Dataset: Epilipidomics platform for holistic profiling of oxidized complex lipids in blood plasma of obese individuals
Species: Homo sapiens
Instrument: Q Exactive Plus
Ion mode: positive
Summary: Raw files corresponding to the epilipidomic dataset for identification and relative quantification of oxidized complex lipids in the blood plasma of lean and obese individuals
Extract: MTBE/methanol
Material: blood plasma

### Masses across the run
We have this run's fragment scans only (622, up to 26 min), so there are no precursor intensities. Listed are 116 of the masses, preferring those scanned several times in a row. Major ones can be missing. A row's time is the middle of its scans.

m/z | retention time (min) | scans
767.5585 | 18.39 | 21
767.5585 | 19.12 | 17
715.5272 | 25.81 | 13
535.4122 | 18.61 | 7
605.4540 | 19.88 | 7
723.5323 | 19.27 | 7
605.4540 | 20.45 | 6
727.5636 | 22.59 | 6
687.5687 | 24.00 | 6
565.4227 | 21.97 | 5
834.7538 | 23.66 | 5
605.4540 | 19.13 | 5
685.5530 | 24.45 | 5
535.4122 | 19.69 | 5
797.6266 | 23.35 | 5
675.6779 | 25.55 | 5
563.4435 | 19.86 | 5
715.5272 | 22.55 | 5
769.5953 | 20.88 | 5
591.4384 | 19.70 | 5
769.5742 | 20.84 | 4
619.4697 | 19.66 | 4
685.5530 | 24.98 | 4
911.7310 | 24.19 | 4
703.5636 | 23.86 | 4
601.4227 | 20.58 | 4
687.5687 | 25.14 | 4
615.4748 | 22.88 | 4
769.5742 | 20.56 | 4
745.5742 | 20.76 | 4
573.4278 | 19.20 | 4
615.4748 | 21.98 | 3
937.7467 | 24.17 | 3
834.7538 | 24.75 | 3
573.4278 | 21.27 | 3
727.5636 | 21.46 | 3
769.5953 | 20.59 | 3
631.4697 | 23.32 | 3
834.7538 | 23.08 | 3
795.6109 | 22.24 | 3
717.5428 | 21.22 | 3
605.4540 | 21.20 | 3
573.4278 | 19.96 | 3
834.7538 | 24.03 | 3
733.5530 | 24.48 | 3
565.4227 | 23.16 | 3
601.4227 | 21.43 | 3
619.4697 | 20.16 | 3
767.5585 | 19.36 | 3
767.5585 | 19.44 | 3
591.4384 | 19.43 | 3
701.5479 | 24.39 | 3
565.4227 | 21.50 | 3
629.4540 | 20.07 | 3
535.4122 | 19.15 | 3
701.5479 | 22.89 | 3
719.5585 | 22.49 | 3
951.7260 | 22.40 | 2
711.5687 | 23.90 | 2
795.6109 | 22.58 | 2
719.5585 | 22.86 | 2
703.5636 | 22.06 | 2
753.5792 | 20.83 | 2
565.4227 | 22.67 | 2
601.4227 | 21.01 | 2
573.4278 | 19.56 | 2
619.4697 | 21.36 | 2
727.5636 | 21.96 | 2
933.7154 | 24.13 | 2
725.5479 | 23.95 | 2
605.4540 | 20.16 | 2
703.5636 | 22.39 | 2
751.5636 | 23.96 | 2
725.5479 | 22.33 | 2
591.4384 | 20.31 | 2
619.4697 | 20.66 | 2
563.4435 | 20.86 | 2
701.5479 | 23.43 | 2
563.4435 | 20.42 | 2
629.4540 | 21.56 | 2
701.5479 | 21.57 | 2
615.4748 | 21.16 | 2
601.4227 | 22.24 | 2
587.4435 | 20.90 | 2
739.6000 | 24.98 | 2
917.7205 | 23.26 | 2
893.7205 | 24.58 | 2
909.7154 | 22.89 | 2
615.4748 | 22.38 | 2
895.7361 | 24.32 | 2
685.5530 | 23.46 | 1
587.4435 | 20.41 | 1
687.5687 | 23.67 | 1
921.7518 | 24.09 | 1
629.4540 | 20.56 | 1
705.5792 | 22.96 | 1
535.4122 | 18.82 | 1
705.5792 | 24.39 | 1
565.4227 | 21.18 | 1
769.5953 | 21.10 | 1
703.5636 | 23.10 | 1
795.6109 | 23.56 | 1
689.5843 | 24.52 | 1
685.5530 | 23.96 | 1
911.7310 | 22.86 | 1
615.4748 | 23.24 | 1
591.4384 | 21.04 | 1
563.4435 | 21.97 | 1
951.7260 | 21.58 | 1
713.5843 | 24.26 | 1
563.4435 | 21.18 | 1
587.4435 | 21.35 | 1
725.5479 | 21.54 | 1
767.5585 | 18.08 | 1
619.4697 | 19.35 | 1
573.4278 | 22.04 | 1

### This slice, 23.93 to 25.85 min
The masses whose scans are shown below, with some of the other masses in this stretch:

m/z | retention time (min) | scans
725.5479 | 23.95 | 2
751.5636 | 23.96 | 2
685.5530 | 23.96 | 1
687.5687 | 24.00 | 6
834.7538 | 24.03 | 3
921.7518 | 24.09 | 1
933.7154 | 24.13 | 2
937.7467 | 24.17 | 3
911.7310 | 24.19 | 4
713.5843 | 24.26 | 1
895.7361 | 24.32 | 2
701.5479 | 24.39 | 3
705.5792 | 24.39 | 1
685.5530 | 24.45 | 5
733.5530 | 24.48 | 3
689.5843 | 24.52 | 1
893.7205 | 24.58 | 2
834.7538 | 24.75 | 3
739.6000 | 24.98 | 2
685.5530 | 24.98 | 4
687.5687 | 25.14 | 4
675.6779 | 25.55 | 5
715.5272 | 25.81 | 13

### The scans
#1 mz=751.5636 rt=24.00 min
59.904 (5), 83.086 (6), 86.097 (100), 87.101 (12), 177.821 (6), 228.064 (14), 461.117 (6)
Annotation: By mass alone: 86.097 C5H12N+, 83.086 C6H11+. Possible markers: 86.097 (leucine or isoleucine immonium).

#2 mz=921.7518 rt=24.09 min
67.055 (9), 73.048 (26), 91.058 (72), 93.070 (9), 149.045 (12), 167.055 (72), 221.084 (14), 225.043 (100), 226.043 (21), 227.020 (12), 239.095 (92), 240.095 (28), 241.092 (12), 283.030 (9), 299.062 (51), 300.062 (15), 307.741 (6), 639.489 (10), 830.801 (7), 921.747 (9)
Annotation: Reads as siloxane background ion. (p = 0.95)

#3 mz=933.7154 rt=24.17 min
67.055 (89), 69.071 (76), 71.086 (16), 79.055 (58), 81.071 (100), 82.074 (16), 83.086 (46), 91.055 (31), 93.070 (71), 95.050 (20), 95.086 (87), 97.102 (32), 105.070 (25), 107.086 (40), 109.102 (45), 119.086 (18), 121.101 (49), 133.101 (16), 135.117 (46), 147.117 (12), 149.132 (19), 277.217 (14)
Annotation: By mass alone: 135.117 C10H15+, 121.101 C9H13+, 119.086 C9H11+, 109.102 C8H13+, 107.086 C8H11+, 105.070 C8H9+, 97.102 C7H13+, 95.086 C7H11+, 95.050 C6H7O+, 93.070 C7H9+, 91.055 C7H7+, 83.086 C6H11+, 81.071 C6H9+, 79.055 C6H7+. Possible markers: 91.055 (benzyl or tropylium).

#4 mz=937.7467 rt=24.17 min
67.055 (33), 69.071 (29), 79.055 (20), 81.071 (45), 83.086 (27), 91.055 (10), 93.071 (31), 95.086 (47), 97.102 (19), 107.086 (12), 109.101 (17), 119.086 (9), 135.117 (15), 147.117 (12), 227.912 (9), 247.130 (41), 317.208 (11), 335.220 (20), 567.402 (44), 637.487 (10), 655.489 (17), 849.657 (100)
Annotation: Ion formula probably C57H102NaO8+. (p = 0.68).
Fragment ions:
- 67.055: C5H7+
- 69.071: C5H9+
- 79.055: C6H7+
- 81.071: C6H9+
- 83.086: C6H11+
- 91.055: C7H7+
- 93.071: C7H9+
- 95.086: C7H11+
- 97.102: C7H13+
- 107.086: C8H11+
- 109.101: C8H13+
- 119.086: C9H11+
- 135.117: C10H15+
- 147.117: C11H15+
- 335.220: C18H32NaO4+

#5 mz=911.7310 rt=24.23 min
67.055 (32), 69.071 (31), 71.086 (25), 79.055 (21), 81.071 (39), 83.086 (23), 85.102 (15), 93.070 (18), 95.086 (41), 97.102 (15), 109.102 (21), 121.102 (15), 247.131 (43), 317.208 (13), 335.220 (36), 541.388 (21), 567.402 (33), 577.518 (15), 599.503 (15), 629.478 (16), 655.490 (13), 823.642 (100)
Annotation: By mass alone: 121.102 C9H13+, 109.102 C8H13+, 97.102 C7H13+, 95.086 C7H11+, 93.070 C7H9+, 85.102 C6H13+, 83.086 C6H11+, 81.071 C6H9+, 79.055 C6H7+, 71.086 C5H11+.

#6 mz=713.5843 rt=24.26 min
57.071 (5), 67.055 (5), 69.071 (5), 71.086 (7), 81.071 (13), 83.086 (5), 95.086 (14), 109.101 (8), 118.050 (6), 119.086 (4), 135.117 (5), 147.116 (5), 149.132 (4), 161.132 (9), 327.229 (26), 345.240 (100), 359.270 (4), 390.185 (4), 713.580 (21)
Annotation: By mass alone: 118.050 C4H8NO3+, 109.101 C8H13+, 95.086 C7H11+, 81.071 C6H9+, 71.086 C5H11+, 69.071 C5H9+.

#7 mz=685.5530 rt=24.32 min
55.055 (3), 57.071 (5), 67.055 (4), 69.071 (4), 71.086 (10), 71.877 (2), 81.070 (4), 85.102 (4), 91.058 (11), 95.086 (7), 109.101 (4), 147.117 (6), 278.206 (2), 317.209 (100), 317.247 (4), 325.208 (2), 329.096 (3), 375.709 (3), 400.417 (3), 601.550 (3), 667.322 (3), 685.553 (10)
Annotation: Ion formula probably C45H74NaO3+.

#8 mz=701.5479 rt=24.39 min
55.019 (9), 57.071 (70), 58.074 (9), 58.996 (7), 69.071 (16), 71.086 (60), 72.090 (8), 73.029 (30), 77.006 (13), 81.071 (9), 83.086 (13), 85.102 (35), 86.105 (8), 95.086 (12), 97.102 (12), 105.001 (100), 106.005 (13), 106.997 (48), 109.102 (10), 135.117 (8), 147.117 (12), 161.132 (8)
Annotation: By mass alone: 109.102 C8H13+, 97.102 C7H13+, 95.086 C7H11+, 85.102 C6H13+, 83.086 C6H11+, 81.071 C6H9+.

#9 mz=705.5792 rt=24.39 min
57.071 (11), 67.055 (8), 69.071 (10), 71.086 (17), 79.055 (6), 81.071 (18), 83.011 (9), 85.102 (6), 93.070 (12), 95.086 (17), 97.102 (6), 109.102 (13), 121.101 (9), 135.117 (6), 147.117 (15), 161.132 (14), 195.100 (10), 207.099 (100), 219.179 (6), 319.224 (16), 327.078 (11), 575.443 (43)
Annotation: By mass alone: 135.117 C10H15+, 121.101 C9H13+, 109.102 C8H13+, 97.102 C7H13+, 95.086 C7H11+, 93.070 C7H9+, 85.102 C6H13+, 81.071 C6H9+, 79.055 C6H7+.

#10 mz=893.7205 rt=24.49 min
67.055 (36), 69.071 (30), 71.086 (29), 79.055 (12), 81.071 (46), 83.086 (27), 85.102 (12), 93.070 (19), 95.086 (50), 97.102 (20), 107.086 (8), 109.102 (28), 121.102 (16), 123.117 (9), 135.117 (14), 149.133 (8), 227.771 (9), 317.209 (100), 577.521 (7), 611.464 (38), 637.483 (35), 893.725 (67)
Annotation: Ion formula C55H98NaO7+; adduct and structure open. (p = 0.93). Class: Glycerolipids.
Fragment ions:
- 67.055: C5H7+
- 69.071: C5H9+
- 71.086: C5H11+
- 79.055: C6H7+
- 81.071: C6H9+
- 83.086: C6H11+
- 85.102: C6H13+
- 93.070: C7H9+
- 95.086: C7H11+
- 97.102: C7H13+
- 107.086: C8H11+
- 109.102: C8H13+
- 121.102: C9H13+
- 123.117: C9H15+
- 135.117: C10H15+
- 149.133: C11H17+
- 577.521: C37H69O4+
- 637.483: C39H66NaO5+
- 893.725: C55H98NaO7+ (precursor)

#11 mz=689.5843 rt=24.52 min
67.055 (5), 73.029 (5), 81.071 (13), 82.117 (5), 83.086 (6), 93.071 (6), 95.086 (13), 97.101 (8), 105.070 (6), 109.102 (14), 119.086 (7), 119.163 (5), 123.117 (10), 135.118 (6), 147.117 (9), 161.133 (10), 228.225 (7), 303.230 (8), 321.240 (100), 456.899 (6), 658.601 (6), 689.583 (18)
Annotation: Ion formula probably C45H78NaO3+.

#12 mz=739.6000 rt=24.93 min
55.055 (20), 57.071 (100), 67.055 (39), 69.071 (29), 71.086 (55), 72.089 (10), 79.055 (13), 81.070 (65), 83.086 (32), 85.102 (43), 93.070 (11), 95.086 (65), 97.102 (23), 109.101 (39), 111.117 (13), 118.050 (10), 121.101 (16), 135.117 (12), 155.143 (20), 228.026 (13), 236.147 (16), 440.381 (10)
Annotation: By mass alone: 121.101 C9H13+, 111.117 C8H15+, 109.101 C8H13+, 97.102 C7H13+, 95.086 C7H11+, 93.070 C7H9+, 85.102 C6H13+, 81.070 C6H9+, 79.055 C6H7+.

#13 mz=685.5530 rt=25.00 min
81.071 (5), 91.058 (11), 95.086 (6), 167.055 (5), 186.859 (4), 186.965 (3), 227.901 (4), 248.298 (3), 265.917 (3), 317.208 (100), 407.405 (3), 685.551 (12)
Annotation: Ion formula probably C45H74NaO3+. This scan alone may not settle the call.

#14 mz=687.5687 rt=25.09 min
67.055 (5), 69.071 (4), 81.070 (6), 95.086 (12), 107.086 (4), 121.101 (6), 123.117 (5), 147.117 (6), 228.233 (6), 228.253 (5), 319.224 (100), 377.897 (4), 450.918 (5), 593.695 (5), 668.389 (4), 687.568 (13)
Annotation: Ion formula probably C45H76NaO3+.

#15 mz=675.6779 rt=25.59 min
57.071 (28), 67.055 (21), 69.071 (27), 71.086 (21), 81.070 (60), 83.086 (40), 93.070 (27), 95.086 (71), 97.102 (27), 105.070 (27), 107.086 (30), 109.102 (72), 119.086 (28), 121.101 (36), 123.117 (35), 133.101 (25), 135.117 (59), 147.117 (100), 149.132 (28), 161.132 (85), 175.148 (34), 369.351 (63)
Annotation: By mass alone: 135.117 C10H15+, 123.117 C9H15+, 121.101 C9H13+, 119.086 C9H11+, 109.102 C8H13+, 107.086 C8H11+, 105.070 C8H9+, 97.102 C7H13+, 95.086 C7H11+, 93.070 C7H9+, 83.086 C6H11+, 81.070 C6H9+, 69.071 C5H9+.

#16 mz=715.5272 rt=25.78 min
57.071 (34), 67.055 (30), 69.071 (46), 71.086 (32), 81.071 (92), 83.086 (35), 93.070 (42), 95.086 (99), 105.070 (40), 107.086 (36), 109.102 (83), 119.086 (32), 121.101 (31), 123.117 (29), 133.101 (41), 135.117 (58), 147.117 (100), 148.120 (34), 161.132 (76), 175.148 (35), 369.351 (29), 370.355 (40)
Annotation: By mass alone: 133.101 C10H13+, 123.117 C9H15+, 121.101 C9H13+, 119.086 C9H11+, 109.102 C8H13+, 107.086 C8H11+, 105.070 C8H9+, 95.086 C7H11+, 93.070 C7H9+, 83.086 C6H11+, 81.071 C6H9+, 71.086 C5H11+.

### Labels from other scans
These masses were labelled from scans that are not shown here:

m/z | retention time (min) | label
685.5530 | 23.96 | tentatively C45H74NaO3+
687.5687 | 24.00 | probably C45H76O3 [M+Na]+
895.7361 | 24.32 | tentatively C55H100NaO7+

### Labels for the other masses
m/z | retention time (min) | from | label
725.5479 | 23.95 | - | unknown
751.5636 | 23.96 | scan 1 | unknown
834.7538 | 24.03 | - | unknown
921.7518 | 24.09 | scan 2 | probably a siloxane background ion
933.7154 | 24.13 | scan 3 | unknown
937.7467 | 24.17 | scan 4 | tentatively C57H102NaO8+
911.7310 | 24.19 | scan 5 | unknown
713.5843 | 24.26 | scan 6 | unknown
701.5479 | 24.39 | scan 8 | unknown
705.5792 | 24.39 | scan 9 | unknown
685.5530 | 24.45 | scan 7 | tentatively C45H74NaO3+
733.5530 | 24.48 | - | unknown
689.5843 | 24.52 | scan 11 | tentatively C45H78NaO3+
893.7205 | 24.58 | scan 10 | C55H98NaO7+
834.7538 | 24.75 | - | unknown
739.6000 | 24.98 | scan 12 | unknown
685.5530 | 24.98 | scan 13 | tentatively C45H74NaO3+
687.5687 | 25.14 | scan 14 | tentatively C45H76NaO3+
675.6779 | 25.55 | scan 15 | unknown
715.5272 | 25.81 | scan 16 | unknown